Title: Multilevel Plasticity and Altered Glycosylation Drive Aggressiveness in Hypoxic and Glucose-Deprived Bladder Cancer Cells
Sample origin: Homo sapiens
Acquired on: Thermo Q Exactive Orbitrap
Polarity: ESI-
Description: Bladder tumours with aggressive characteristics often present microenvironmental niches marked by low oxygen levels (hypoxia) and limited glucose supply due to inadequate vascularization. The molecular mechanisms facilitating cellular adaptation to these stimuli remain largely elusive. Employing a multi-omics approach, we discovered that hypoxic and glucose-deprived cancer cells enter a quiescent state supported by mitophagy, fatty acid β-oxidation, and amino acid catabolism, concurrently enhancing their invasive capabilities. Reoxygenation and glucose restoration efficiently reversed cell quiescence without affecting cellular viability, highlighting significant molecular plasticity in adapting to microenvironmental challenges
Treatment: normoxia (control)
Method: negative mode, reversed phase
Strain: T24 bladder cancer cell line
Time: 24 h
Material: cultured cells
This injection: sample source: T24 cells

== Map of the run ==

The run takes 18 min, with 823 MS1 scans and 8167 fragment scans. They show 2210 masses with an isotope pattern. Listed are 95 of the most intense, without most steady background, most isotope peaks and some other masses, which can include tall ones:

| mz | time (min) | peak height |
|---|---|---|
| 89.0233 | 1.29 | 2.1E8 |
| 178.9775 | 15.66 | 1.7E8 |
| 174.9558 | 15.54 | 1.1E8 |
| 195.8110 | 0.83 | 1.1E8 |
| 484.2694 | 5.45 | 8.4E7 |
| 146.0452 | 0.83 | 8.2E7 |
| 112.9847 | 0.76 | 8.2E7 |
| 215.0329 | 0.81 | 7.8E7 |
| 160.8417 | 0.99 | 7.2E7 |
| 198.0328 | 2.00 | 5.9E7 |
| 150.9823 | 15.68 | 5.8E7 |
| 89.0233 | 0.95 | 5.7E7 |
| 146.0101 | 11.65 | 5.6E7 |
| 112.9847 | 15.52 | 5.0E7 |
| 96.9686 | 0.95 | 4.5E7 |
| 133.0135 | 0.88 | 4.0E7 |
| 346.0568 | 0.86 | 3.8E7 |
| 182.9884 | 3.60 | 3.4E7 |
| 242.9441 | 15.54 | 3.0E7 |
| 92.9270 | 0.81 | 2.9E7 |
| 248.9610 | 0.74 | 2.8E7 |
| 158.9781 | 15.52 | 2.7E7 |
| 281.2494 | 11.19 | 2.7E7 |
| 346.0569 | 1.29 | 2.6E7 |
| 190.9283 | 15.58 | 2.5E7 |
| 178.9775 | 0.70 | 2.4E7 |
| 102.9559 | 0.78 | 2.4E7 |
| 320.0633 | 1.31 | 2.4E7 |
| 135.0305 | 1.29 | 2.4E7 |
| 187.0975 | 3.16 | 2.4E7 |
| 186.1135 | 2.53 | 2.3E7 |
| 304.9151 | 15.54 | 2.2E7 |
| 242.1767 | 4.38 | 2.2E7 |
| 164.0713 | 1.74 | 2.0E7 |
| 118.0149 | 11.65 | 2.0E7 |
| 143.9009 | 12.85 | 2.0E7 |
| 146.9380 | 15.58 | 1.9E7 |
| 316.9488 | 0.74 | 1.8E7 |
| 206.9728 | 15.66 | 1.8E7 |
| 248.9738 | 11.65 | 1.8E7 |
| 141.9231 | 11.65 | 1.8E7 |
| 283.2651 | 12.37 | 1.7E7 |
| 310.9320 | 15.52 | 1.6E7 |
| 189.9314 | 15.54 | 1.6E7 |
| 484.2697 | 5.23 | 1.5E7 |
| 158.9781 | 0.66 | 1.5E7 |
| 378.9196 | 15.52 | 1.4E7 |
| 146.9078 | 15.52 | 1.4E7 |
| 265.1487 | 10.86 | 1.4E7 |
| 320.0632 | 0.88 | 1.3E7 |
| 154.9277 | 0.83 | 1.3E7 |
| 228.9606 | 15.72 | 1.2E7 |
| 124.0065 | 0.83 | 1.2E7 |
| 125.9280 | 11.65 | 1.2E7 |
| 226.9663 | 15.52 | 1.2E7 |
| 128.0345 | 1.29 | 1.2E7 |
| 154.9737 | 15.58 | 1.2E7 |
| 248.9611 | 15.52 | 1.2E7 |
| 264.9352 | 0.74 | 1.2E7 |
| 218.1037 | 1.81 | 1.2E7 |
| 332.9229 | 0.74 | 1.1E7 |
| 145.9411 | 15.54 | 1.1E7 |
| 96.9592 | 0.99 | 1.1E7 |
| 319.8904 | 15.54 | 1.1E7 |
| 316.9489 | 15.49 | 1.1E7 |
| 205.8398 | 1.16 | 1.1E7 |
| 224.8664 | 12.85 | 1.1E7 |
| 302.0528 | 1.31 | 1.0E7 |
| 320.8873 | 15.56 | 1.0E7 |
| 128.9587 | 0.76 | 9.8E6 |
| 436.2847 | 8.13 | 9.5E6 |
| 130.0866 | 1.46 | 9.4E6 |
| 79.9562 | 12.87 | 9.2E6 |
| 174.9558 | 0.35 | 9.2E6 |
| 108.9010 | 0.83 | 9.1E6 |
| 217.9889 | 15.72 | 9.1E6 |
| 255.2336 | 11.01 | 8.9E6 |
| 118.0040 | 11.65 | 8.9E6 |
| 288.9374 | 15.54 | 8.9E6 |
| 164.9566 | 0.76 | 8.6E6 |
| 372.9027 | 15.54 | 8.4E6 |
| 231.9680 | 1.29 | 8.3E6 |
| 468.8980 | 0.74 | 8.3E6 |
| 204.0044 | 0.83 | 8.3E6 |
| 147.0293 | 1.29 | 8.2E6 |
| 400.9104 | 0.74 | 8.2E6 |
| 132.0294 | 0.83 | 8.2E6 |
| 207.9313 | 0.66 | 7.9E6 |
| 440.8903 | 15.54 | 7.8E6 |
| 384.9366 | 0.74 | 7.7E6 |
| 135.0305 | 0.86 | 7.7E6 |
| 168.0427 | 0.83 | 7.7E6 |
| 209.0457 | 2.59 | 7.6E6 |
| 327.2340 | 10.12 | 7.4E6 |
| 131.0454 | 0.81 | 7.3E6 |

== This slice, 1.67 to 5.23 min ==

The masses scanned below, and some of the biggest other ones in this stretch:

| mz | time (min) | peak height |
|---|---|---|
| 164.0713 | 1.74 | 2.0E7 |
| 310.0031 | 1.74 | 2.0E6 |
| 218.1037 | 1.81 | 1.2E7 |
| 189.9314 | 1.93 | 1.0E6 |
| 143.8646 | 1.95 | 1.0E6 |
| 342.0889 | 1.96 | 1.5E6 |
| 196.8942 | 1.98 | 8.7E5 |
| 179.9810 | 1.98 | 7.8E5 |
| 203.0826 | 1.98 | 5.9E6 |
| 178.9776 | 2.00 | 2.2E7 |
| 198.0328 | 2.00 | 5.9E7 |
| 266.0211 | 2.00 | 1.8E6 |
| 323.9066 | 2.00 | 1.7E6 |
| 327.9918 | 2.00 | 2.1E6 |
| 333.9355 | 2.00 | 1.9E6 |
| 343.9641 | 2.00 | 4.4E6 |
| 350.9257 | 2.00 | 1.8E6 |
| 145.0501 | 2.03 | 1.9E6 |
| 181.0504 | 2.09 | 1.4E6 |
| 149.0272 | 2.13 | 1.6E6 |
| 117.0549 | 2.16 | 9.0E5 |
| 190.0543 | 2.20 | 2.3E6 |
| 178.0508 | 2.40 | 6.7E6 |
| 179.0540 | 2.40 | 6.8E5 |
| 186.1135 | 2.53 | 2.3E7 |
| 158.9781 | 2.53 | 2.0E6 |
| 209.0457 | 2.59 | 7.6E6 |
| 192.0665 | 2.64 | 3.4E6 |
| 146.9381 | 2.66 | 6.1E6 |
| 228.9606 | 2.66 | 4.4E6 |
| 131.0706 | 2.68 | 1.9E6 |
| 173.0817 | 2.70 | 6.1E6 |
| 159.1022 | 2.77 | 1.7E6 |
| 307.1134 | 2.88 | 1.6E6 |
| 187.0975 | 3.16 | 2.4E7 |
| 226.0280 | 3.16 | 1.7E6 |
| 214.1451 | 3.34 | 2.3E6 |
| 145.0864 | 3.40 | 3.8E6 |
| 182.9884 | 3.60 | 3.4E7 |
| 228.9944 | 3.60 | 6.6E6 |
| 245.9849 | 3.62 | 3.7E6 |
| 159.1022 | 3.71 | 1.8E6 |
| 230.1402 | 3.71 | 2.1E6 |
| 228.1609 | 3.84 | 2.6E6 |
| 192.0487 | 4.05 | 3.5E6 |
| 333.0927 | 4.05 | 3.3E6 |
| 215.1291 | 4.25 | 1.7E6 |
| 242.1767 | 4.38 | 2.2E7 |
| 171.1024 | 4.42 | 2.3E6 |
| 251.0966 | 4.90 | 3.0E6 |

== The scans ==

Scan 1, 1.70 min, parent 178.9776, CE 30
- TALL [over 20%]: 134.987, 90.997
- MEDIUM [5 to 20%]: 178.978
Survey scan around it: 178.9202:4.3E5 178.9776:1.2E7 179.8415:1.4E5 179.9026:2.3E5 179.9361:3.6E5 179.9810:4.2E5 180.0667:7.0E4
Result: Likely inorganic or metal-containing ion. This scan alone may not settle the call. Confidence 0.78.

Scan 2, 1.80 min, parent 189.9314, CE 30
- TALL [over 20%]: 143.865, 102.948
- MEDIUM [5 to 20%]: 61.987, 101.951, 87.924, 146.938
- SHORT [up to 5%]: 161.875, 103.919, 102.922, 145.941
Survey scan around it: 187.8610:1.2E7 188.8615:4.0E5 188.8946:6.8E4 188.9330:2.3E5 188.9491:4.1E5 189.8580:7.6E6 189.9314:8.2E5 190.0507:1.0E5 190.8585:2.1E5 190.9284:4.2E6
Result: Likely inorganic or metal-containing ion. Confidence 0.80. The spectrum may be mixed.

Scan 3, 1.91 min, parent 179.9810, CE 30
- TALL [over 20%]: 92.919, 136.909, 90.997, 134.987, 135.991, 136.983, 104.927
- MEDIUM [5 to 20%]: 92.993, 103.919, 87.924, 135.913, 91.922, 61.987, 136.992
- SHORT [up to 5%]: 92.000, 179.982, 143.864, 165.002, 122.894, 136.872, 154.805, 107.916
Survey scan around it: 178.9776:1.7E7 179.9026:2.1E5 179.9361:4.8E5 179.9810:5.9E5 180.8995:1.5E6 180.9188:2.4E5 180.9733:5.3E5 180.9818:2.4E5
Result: Likely inorganic or metal-containing ion. Confidence 0.80. The spectrum may be mixed.

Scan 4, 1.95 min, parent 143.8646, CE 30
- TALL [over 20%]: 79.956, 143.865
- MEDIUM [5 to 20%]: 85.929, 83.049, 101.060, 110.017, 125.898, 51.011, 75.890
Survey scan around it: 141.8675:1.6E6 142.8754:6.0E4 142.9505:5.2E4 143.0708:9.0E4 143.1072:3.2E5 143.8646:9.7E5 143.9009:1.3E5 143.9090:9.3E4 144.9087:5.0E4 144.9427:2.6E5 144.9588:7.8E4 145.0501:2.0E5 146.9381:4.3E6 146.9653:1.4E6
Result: Likely inorganic or metal-containing ion. Confidence 0.80.

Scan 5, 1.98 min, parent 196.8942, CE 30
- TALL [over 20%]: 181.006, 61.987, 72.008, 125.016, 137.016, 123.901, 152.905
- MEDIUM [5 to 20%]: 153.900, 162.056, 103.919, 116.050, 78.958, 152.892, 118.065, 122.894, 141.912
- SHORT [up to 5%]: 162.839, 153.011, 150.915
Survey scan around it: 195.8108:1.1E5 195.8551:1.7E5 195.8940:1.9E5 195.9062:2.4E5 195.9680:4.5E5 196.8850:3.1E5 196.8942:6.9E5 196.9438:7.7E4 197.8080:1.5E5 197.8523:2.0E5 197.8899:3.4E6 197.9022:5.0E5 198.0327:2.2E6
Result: Likely inorganic or metal-containing ion. This scan alone may not settle the call. Confidence 0.78.

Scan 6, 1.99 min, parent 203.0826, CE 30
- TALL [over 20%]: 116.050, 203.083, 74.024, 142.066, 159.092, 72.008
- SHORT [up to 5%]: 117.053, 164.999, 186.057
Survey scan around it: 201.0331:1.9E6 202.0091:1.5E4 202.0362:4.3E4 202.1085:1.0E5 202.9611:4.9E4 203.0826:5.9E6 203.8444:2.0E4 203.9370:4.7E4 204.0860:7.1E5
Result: Tryptophan, C11H12N2O2, [M-H]-, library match (level 2). SMILES NC(Cc1c[nH]c2ccccc12)C(=O)O.
Peak assignments: m/z 203.083 precursor; m/z 186.057 C11H8NO2- (NH3 lost); m/z 159.092 C10H11N2- (CO2 lost); m/z 142.066 C10H8N- (CH3NO2 lost); m/z 116.050 C8H6N- (piece *c1c[nH]c2ccccc12); m/z 74.024 C2H4NO2- glycinate; m/z 72.008 C2H2NO2-

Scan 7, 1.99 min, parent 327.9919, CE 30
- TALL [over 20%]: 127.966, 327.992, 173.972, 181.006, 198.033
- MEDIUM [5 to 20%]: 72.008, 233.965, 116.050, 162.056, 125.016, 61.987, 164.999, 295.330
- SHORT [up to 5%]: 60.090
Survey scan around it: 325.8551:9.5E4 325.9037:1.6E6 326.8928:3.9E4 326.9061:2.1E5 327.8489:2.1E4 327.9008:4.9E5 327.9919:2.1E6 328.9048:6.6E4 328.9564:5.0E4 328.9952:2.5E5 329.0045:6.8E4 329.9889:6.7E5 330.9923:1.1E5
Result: Formula candidates: C9H13ClNO6P2-, score 0.15.

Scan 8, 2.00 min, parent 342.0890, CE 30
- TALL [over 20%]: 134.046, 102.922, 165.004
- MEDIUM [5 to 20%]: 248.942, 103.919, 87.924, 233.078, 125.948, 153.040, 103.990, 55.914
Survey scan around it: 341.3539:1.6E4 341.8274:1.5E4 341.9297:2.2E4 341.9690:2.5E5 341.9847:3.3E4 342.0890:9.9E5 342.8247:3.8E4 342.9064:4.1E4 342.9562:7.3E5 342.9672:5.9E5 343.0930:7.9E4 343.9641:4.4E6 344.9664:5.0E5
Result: Unassigned.

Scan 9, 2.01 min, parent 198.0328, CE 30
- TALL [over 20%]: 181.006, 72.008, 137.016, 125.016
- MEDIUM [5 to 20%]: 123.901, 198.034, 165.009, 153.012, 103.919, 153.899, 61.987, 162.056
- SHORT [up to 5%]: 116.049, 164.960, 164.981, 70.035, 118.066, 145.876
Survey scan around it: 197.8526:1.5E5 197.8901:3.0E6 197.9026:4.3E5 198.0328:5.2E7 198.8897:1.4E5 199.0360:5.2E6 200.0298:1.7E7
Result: The ion is C9H9ClNO2-. Confidence 1.00.
Peak assignments: m/z 198.034 precursor; m/z 181.006 C9H6ClO2- (NH3 lost); m/z 162.056 C9H8NO2- (HCl lost); m/z 153.012 C8H6ClO- (CH3NO lost); m/z 137.016 C8H6Cl- (CH3NO2 lost); m/z 125.016 C7H6Cl- (C2H3NO2 lost); m/z 118.066 C8H8N- (CHClO2 lost); m/z 116.049 C8H6N- (CH3ClO2 lost); m/z 72.008 C2H2NO2-

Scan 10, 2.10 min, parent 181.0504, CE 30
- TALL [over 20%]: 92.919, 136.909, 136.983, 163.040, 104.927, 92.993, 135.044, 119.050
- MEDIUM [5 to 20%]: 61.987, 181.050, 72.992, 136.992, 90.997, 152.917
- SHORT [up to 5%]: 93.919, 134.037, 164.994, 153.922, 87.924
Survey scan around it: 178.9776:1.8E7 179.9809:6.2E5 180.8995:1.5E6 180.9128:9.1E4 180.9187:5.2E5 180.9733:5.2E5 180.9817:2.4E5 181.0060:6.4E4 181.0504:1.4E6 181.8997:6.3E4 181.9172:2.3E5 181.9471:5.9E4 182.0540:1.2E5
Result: No annotation. The spectrum may be mixed.

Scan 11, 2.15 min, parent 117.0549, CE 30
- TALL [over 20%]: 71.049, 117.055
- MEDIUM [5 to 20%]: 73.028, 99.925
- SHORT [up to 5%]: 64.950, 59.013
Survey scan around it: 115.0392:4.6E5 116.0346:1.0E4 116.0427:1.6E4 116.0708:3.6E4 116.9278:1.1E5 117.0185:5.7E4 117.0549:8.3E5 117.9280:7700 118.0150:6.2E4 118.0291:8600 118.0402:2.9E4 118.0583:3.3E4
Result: The ion is C5H9O3-. Confidence 1.00.
Peak assignments: m/z 117.055 precursor; m/z 73.028 C3H5O2- (C2H4O lost); m/z 71.049 C4H7O- (CH2O2 lost)

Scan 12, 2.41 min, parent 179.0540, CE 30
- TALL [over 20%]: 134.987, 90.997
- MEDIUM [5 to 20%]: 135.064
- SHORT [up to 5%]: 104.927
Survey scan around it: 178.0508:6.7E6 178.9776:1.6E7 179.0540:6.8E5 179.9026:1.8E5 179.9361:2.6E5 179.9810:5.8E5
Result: Tentative composition C9H8NO3-. The selected precursor is its M+1 isotope peak. The spectrum may be mixed.

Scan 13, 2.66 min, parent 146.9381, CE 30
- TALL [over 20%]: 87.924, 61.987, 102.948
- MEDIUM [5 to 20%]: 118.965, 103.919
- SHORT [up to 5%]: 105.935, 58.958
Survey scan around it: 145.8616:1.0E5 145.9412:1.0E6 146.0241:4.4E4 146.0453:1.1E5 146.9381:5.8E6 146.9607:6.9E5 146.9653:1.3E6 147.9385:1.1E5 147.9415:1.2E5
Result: Likely inorganic or metal-containing ion. Confidence 0.80.

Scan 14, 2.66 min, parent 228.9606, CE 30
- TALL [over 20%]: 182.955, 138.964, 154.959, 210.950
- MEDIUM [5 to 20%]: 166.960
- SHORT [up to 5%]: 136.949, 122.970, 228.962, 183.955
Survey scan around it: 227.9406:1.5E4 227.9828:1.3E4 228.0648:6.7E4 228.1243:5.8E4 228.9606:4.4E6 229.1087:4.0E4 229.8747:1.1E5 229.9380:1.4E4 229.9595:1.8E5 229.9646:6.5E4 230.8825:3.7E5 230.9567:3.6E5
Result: Likely inorganic or metal-containing ion. Confidence 0.80.

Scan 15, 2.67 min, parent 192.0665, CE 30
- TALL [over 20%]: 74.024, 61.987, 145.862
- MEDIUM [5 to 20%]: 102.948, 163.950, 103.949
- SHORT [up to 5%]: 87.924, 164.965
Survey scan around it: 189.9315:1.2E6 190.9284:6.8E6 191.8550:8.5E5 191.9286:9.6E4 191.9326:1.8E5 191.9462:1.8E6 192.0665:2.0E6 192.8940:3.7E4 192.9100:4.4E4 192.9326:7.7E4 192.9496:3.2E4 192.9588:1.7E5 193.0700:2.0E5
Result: Tentative composition C10H10NO3-. This spectrum alone may not be enough to confirm it. Confidence 0.58. The spectrum may be mixed.
Peak assignments: m/z 74.024 C2H4NO2-

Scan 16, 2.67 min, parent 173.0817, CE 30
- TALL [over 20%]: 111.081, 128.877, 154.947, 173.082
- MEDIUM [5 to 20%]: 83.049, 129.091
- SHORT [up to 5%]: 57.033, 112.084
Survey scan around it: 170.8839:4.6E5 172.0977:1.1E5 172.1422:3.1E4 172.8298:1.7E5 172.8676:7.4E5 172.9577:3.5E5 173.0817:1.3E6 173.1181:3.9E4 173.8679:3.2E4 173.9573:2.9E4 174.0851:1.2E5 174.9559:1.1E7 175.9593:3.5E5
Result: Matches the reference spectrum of Suberic acid. Formula C8H14O4, ion [M-H]-, structure O=C(O)CCCCCCC(=O)O. In shorthand, FA 8:1;O2.
Peak assignments: m/z 173.082 precursor; m/z 129.091 C7H13O2- (CO2 lost); m/z 111.081 C7H11O- (CH2O3 lost); m/z 83.049 C5H7O- (C3H6O3 lost); m/z 57.033 C3H5O-

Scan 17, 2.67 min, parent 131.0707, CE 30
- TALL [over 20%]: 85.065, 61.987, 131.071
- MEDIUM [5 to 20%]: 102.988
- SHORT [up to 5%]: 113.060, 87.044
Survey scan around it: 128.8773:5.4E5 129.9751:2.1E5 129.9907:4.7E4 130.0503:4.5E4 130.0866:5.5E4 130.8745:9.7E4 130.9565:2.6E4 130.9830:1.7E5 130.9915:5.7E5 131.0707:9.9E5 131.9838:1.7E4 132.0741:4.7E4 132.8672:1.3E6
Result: The ion is C6H11O3-. Confidence 1.00.
Peak assignments: m/z 131.071 precursor; m/z 85.065 C5H9O- (CH2O2 lost)

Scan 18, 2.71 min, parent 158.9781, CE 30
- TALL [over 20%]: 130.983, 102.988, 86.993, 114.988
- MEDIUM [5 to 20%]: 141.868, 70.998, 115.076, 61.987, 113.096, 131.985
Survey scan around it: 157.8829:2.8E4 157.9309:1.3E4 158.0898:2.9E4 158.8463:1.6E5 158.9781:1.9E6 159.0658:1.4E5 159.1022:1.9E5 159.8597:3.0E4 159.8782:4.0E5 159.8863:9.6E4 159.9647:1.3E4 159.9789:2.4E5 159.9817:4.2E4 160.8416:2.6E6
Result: Losses from the precursor: CO to 130.983, CO2 to 114.988.

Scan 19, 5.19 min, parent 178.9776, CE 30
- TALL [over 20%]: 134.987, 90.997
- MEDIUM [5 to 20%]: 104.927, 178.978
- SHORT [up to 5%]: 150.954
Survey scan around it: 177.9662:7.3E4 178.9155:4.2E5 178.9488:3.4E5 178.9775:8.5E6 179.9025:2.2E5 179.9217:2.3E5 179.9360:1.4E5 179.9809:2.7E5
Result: Likely inorganic or metal-containing ion. This scan alone may not settle the call. Confidence 0.78.

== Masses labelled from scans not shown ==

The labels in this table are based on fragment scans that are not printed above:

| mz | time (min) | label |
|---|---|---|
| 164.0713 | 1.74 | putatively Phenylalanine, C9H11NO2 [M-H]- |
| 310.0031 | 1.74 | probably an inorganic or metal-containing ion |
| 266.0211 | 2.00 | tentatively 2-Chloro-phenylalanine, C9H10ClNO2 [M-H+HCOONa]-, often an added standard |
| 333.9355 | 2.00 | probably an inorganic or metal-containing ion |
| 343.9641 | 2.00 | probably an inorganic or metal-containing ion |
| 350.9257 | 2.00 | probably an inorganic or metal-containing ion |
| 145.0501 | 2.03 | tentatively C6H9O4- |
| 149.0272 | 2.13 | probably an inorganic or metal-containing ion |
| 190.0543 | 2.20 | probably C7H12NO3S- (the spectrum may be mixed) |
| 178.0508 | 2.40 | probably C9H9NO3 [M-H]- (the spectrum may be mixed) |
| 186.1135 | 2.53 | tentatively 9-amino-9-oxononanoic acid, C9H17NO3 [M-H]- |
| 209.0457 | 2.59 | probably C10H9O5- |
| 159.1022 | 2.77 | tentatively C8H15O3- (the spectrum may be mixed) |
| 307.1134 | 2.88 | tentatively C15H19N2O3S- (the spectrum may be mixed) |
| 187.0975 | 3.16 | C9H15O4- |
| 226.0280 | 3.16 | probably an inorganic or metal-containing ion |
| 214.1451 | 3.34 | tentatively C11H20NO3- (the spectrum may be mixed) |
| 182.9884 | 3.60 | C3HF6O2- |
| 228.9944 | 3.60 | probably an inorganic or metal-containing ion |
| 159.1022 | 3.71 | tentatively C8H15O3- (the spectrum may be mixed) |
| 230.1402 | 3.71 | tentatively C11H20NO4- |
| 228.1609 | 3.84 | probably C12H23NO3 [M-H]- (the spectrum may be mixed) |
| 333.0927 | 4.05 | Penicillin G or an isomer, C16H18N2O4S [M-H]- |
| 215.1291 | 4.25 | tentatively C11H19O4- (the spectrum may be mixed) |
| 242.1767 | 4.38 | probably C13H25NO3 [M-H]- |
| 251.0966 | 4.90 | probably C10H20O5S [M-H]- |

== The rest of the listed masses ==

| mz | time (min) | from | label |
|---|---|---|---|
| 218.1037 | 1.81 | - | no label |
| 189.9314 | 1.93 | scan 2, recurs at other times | probably an inorganic or metal-containing ion (perhaps background, or a peak's tail) |
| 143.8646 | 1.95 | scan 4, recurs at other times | probably an inorganic or metal-containing ion (perhaps background, or a peak's tail) |
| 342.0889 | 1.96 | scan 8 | no label |
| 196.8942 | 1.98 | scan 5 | probably an inorganic or metal-containing ion |
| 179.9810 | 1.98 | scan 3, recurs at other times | probably an inorganic or metal-containing ion (perhaps background, or a peak's tail) |
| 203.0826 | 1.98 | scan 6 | putatively Tryptophan, C11H12N2O2 [M-H]- |
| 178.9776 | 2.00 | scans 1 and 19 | probably an inorganic or metal-containing ion |
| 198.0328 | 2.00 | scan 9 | C9H9ClNO2- |
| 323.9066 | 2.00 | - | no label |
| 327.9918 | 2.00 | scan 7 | no label |
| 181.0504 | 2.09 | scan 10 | no label |
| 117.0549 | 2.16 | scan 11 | C5H9O3- |
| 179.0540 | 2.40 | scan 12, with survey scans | probably an isotope peak of 178.0508 |
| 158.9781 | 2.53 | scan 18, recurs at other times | no label (perhaps background, or a peak's tail) |
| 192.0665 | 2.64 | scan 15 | tentatively C10H10NO3- (the spectrum may be mixed) |
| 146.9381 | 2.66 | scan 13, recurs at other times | probably an inorganic or metal-containing ion (perhaps background, or a peak's tail) |
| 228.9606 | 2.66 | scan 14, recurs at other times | probably an inorganic or metal-containing ion (perhaps background, or a peak's tail) |
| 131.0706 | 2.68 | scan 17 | C6H11O3- |
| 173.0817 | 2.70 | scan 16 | putatively Suberic acid, C8H14O4 [M-H]- |
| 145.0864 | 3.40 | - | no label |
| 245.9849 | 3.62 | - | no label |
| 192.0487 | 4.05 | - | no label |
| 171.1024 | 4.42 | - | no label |